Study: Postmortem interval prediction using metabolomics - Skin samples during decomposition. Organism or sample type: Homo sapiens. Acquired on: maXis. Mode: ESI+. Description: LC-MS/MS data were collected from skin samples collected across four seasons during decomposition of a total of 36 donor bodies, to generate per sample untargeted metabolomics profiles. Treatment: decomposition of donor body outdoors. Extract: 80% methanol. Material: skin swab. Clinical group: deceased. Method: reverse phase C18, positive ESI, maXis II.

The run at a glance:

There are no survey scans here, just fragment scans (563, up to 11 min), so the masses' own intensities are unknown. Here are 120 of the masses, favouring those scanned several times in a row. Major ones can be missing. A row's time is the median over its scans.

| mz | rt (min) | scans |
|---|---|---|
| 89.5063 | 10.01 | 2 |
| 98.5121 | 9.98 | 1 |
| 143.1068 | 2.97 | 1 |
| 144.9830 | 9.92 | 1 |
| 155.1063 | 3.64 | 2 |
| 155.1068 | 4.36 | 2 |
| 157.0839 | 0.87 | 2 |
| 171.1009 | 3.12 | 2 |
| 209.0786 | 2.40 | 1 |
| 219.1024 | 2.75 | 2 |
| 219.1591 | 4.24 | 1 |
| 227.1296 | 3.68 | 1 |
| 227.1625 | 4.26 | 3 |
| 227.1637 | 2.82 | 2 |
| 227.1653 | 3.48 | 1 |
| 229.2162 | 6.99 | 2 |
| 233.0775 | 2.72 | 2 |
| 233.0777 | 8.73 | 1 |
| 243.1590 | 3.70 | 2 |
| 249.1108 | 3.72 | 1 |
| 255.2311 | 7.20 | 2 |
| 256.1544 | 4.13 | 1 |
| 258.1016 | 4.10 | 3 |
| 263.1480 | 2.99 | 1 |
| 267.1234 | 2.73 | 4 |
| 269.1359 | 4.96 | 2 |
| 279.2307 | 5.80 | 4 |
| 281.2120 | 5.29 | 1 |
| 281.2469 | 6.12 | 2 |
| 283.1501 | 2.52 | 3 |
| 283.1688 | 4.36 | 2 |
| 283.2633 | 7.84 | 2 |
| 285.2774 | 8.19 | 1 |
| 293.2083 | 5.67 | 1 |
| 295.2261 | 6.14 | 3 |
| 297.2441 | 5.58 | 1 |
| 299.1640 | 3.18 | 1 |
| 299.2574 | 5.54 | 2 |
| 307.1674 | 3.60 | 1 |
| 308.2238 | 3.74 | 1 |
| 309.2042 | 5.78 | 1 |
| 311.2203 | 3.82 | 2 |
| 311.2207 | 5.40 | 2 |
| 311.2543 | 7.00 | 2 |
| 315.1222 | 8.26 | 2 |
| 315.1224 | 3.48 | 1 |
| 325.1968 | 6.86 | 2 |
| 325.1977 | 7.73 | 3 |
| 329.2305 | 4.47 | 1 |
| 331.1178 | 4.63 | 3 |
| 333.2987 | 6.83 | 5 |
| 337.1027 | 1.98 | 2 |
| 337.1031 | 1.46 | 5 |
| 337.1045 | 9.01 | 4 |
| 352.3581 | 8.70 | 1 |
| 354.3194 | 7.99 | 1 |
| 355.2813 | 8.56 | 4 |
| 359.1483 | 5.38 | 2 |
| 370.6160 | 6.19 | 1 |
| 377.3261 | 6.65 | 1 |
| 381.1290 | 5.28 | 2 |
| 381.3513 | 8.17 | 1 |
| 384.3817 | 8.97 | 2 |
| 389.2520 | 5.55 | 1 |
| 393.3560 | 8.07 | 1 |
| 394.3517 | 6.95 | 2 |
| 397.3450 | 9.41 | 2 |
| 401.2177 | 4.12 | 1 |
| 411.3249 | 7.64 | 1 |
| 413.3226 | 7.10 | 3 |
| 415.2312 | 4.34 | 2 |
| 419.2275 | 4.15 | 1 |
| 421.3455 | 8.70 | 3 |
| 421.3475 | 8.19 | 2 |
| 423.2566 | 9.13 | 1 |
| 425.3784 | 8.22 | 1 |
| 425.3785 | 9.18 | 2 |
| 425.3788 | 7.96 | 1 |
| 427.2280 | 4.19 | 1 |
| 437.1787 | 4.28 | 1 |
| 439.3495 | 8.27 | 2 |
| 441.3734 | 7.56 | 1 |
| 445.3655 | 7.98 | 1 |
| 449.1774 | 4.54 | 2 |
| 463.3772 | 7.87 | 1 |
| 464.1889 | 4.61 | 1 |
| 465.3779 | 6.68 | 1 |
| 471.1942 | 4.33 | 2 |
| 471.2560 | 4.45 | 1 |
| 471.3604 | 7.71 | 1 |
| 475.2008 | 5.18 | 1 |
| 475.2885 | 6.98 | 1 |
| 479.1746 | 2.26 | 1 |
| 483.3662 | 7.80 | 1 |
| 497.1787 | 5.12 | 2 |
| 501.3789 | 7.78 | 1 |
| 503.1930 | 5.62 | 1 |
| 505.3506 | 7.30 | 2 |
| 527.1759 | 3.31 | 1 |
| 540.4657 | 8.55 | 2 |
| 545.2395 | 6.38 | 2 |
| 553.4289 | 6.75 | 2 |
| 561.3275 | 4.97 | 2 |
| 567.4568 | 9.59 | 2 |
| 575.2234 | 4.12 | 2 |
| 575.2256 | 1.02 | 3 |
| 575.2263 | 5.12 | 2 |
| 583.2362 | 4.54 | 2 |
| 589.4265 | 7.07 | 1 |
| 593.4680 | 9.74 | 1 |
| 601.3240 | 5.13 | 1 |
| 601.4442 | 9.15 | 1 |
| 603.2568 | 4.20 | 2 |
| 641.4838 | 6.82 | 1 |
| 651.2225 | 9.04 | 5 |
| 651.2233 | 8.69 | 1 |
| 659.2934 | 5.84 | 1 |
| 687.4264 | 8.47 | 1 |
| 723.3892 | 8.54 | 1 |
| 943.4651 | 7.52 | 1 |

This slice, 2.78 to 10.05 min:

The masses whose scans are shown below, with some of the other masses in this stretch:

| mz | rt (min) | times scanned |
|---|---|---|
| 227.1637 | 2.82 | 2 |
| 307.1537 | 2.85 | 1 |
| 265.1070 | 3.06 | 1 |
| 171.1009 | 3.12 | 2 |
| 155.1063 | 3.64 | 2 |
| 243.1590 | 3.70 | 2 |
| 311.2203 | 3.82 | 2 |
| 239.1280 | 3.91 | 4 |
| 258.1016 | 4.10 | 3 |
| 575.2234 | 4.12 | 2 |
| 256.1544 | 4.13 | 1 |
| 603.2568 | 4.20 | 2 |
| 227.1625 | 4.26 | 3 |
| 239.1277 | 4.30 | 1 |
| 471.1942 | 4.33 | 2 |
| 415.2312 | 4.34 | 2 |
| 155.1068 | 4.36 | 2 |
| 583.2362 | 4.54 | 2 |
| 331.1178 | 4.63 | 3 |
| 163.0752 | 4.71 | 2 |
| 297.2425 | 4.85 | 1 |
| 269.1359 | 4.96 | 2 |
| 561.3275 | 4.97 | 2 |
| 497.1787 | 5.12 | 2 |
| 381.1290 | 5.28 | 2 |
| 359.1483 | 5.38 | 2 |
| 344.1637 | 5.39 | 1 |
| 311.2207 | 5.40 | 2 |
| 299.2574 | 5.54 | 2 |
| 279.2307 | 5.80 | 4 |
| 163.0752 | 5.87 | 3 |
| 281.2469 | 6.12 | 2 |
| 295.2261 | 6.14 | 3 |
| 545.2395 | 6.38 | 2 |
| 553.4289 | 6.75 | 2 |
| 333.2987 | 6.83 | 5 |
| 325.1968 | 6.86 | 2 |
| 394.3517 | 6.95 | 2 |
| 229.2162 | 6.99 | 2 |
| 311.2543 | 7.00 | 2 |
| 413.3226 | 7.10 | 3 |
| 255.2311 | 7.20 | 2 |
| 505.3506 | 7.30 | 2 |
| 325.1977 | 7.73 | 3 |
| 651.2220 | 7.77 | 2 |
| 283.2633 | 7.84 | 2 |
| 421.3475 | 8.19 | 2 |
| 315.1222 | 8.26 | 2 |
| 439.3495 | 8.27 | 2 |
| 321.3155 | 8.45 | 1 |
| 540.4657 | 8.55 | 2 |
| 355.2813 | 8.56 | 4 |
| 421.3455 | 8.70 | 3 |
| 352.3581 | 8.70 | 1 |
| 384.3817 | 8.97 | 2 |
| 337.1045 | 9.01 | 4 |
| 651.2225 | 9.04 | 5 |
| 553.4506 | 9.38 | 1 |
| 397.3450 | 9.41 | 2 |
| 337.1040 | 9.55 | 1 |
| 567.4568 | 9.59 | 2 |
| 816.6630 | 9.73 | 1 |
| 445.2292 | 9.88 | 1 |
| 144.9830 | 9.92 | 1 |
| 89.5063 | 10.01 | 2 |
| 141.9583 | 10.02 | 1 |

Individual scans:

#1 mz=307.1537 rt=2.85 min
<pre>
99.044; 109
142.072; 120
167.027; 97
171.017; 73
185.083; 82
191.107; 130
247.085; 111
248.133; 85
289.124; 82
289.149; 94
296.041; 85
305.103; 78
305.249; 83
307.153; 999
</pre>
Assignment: Best ion formula, uncertain: C15H24NaO5+. Another ion of the same compound would help confirm this.

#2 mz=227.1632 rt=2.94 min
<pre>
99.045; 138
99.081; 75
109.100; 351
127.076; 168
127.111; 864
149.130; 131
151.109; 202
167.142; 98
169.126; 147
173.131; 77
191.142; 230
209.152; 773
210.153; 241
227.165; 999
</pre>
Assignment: Ion formula C13H23O3+; adduct and structure open.
Peak formulas, by exact mass: 99.045 = C5H7O2+; 99.081 = C6H11O+; 109.100 = C8H13+; 127.076 = C7H11O2+; 127.111 = C8H15O+; 167.142 = C11H19O+ (loss of C2H4O2); 173.131 = C13H17+ (loss of 3 H2O); 191.142 = C13H19O+ (loss of 2 H2O); 209.152 = C13H21O2+ (loss of H2O); 227.165 = precursor

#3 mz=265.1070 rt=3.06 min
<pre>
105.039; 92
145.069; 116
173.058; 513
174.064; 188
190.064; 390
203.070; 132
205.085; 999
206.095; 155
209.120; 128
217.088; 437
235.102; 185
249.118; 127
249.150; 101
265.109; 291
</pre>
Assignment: Ion formula C14H17O5+; adduct and structure open.
Structure candidates for C14H16O5 [M+H]+, most likely first: COC(=O)C=CC=Cc1cc(OC)c(O)c(OC)c1: 0.13; not listed: 0.87
Peak formulas, by exact mass: 173.058 = C11H9O2+ (loss of C3H8O3); 203.070 = C12H11O3+ (loss of C2H6O2); 205.085 = C12H13O3+ (loss of C2H4O2); 217.088 = C13H13O3+ (loss of CH4O2); 265.109 = precursor

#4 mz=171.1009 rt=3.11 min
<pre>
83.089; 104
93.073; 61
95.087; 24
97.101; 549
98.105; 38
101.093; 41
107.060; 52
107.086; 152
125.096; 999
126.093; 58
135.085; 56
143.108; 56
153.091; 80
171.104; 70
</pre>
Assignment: Ion formula C9H15O3+; adduct and structure open.
Peak formulas, by exact mass: 97.101 = C7H13+ (loss of C2H2O3); 107.086 = C8H11+ (loss of CH2O2 + H2O); 125.096 = C8H13O+ (loss of CH2O2); 143.108 = C8H15O2+ (loss of CO); 153.091 = C9H13O2+ (loss of H2O); 171.104 = precursor

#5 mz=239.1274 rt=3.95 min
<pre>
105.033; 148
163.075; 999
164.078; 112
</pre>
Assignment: Ion C13H19O4+, likely [M+H]+ of C13H18O4; structure open. Likely class: Benzene and substituted derivatives.
Peak formulas, by exact mass: 105.033 = C7H5O+; 163.075 = C10H11O2+ (loss of C3H8O2)

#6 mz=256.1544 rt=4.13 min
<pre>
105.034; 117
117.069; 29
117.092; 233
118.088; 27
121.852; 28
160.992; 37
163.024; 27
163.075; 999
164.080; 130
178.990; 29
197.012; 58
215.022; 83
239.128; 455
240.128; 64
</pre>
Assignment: Ion C13H22NO4+, likely [M+NH4]+ of C13H18O4; structure open. Likely class: Benzene and substituted derivatives.
Peak formulas, by exact mass: 105.034 = C7H5O+; 117.092 = C6H13O2+; 163.075 = C10H11O2+; 239.128 = C13H19O4+ (loss of NH3)

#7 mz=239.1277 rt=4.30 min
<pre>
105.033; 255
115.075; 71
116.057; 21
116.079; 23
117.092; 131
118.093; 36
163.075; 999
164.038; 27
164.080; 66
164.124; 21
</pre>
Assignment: Ion C13H19O4+, likely [M+H]+ of C13H18O4; structure open.
Peak formulas, by exact mass: 105.033 = C7H5O+; 115.075 = C6H11O2+; 117.092 = C6H13O2+; 163.075 = C10H11O2+ (loss of C3H8O2)

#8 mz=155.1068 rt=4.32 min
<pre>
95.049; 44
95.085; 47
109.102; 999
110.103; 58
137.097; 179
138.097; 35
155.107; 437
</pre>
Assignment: Ion C9H15O2+, likely [M+H]+ of C9H14O2; structure open.
Structure candidates for C9H14O2 [M+H]+, most likely first: 2-nonen-4-olide, CCCCCC1C=CC(=O)O1: 0.43; 2-butan-2-yl-2,3-dihydropyran-6-one, CCC(C)C1CC=CC(=O)O1: 0.05; 2-butyl-3-methyl-2H-furan-5-one, CCCCC1OC(=O)C=C1C: 0.03; not listed: 0.49
Peak formulas, by exact mass: 95.049 = C6H7O+ (loss of C3H8O); 95.085 = C7H11+ (loss of C2H4O2); 109.102 = C8H13+ (loss of CH2O2); 137.097 = C9H13O+ (loss of H2O); 155.107 = precursor

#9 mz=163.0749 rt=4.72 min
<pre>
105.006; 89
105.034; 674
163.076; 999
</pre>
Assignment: Ion formula C10H11O2+; adduct and structure open.
Structure candidates, most likely first: Benzoylacetone, CC(=O)CC(=O)c1ccccc1 as [M+H]+: 0.16; Allyl benzoate, C=CCOC(=O)c1ccccc1 as [M+H]+: 0.16; 3-hydroxypropyl benzoate, O=C(OCCCO)c1ccccc1 as [M+H-H2O]+: 0.05; not listed: 0.63
Peak formulas, by exact mass: 105.034 = C7H5O+ (loss of C3H6O); 163.076 = precursor

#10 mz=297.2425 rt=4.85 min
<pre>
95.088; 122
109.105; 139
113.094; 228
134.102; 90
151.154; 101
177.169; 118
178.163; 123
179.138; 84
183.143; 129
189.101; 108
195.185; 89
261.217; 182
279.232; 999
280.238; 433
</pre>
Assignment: Ion formula C18H33O3+; adduct and structure open.
Peak formulas, by exact mass: 279.232 = C18H31O2+ (loss of H2O)

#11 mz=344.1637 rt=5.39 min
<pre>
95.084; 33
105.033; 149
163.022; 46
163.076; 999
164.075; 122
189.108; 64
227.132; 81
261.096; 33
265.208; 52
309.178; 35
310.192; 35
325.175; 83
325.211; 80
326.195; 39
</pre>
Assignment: Candidate ion formulas, none certain: C15H26N3O4S+, score 0.27.

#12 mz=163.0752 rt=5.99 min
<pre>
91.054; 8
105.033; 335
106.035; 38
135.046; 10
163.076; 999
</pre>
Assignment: Ion formula C10H11O2+; adduct and structure open.
Structure candidates, most likely first: Allyl benzoate, C=CCOC(=O)c1ccccc1 as [M+H]+: 0.38; Benzoylacetone, CC(=O)CC(=O)c1ccccc1 as [M+H]+: 0.11; 3-hydroxypropyl benzoate, O=C(OCCCO)c1ccccc1 as [M+H-H2O]+: 0.06; not listed: 0.45
Peak formulas, by exact mass: 105.033 = C7H5O+ (loss of C3H6O); 163.076 = precursor

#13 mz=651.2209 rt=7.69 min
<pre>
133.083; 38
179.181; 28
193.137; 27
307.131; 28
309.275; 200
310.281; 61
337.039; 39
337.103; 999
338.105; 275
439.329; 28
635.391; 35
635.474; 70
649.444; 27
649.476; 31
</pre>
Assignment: Ion formula C36H36NaO10+; adduct and structure open.

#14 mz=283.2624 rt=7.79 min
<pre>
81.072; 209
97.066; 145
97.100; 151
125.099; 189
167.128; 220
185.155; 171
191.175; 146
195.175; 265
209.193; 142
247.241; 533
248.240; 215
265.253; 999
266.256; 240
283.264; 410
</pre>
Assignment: Ion formula C18H35O2+; adduct and structure open.
Structure candidates for C18H34O2 [M+H]+, most likely first: 5-tetradecyloxolan-2-one, CCCCCCCCCCCCCCC1CCC(=O)O1: 0.10; not listed: 0.90
Peak formulas, by exact mass: 97.066 = C6H9O+; 97.100 = C7H13+; 185.155 = C11H21O2+ (loss of C7H14); 195.175 = C13H23O+ (loss of C5H12O); 247.241 = C18H31+ (loss of 2 H2O); 265.253 = C18H33O+ (loss of H2O); 283.264 = precursor

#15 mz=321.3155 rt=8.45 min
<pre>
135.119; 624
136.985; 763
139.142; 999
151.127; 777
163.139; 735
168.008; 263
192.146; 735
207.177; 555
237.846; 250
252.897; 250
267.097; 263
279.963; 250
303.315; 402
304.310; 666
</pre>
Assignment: Best ion formula, uncertain: C22H41O+. Another ion of the same compound would help confirm this.

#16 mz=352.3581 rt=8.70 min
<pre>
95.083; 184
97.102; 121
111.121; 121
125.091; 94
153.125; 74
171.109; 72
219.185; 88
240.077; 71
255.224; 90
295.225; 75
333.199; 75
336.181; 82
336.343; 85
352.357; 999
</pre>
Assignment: Low-mass fragments fit 97.102 C7H13+.

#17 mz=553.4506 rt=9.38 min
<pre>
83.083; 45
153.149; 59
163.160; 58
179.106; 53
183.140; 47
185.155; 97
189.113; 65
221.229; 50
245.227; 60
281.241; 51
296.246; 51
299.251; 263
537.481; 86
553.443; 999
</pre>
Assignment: No confident match or formula.

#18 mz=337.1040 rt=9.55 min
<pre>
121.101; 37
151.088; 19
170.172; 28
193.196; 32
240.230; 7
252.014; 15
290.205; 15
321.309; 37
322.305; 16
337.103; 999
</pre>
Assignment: Ion formula C18H18NaO5+; adduct and structure open. Another ion of the same compound would help confirm this.

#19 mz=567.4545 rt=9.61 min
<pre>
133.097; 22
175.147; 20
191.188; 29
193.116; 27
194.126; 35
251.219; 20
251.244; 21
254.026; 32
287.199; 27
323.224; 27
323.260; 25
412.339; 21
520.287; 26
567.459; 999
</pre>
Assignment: Best ion formula, uncertain: C32H64NaO6+. Another ion of the same compound would help confirm this.

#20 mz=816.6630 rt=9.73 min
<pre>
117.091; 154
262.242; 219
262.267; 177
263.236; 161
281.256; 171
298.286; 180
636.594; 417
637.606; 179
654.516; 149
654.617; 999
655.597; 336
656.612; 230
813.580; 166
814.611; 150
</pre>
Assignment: Tentatively the lipid HexCer 40:1;O4 (C46H89NO10, [M+H]+). A better scan would help confirm this.
Peak formulas, by exact mass: 117.091 = C6H13O2+; 263.236 = C18H31O+; 636.594 = C40H78NO4+; 654.516 = C34H72NO10+; 654.617 = C44H80NO2+; 655.597 = C44H79O3+

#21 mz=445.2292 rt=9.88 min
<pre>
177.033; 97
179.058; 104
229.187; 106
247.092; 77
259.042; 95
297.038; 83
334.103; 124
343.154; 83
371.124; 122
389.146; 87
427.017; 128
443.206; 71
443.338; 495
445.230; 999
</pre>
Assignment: Best ion formula, uncertain: C20H39NaO7P+. A better scan would help confirm this.

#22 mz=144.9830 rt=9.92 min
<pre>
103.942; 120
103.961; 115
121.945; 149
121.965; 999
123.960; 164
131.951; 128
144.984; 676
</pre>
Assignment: Best ion formula, uncertain: C5H2N2NaS+. A better scan would help confirm this. Some main peaks are unassigned, so the spectrum may be mixed.

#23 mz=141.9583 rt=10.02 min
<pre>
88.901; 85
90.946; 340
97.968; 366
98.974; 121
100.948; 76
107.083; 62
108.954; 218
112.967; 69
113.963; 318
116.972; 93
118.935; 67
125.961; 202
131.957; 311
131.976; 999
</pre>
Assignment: Reads as inorganic or metal-containing ion. A better scan would help confirm this.

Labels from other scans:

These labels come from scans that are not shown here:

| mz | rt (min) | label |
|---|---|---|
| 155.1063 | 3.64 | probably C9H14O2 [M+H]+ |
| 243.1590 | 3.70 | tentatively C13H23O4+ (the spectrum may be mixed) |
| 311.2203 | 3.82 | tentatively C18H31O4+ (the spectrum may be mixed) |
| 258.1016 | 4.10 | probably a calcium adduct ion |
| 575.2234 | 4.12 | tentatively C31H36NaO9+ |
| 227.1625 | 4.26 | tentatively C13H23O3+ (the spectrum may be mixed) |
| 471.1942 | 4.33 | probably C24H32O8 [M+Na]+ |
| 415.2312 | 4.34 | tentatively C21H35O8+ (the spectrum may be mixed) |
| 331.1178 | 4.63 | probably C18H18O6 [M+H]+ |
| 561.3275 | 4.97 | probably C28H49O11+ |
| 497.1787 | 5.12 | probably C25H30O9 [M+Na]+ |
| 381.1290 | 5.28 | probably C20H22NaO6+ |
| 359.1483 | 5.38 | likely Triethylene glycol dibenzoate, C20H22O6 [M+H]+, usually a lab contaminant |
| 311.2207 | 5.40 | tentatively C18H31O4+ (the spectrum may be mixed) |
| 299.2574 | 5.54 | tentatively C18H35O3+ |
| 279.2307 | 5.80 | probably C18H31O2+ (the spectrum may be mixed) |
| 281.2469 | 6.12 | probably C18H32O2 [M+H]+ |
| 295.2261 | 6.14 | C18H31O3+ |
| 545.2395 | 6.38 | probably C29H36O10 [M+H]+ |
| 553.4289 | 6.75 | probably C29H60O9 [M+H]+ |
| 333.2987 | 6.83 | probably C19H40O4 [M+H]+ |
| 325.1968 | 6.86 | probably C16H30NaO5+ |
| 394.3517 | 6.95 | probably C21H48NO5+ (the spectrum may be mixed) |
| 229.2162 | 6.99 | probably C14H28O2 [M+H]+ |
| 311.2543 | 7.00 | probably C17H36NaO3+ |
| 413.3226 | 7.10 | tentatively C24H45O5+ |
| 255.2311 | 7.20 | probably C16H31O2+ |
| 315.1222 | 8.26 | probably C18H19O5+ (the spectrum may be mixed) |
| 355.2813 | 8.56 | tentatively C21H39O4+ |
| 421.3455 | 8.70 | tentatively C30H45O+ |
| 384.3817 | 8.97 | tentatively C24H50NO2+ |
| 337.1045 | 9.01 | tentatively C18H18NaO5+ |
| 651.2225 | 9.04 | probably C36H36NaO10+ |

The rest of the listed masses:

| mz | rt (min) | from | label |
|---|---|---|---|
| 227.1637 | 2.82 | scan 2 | C13H23O3+ |
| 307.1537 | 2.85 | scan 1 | tentatively C15H24NaO5+ |
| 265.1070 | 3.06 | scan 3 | C14H17O5+ |
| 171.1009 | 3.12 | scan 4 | C9H15O3+ |
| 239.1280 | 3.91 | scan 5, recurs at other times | probably C13H18O4 [M+H]+ (perhaps background, or a peak's tail) |
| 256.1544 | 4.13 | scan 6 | probably C13H18O4 [M+NH4]+ |
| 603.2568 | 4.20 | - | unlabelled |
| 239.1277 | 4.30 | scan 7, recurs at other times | probably C13H18O4 [M+H]+ (perhaps background, or a peak's tail) |
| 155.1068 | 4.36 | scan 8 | probably C9H14O2 [M+H]+ |
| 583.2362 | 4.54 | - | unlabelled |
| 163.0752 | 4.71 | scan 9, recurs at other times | C10H11O2+ (perhaps background, or a peak's tail) |
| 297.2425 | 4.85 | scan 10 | C18H33O3+ |
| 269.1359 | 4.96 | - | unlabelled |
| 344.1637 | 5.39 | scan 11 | unlabelled |
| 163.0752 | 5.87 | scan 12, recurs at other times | C10H11O2+ (perhaps background, or a peak's tail) |
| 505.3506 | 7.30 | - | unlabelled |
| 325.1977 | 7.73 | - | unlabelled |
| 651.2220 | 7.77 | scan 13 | C36H36NaO10+ |
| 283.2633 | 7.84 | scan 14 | C18H35O2+ |
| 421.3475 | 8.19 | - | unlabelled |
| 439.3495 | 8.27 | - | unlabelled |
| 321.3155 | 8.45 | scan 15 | tentatively C22H41O+ |
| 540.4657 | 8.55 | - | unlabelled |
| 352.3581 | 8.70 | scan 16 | unlabelled |
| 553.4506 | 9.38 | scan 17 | unlabelled |
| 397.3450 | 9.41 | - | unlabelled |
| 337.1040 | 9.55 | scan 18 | probably C18H18NaO5+ |
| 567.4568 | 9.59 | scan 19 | tentatively C32H64NaO6+ |
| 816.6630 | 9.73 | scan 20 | tentatively HexCer 40:1;O4, C46H89NO10 [M+H]+ |
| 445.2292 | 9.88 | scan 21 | tentatively C20H39NaO7P+ |
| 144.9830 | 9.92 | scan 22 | tentatively C5H2N2NaS+ (the spectrum may be mixed) |
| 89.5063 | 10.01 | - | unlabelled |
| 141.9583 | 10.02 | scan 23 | probably an inorganic or metal-containing ion |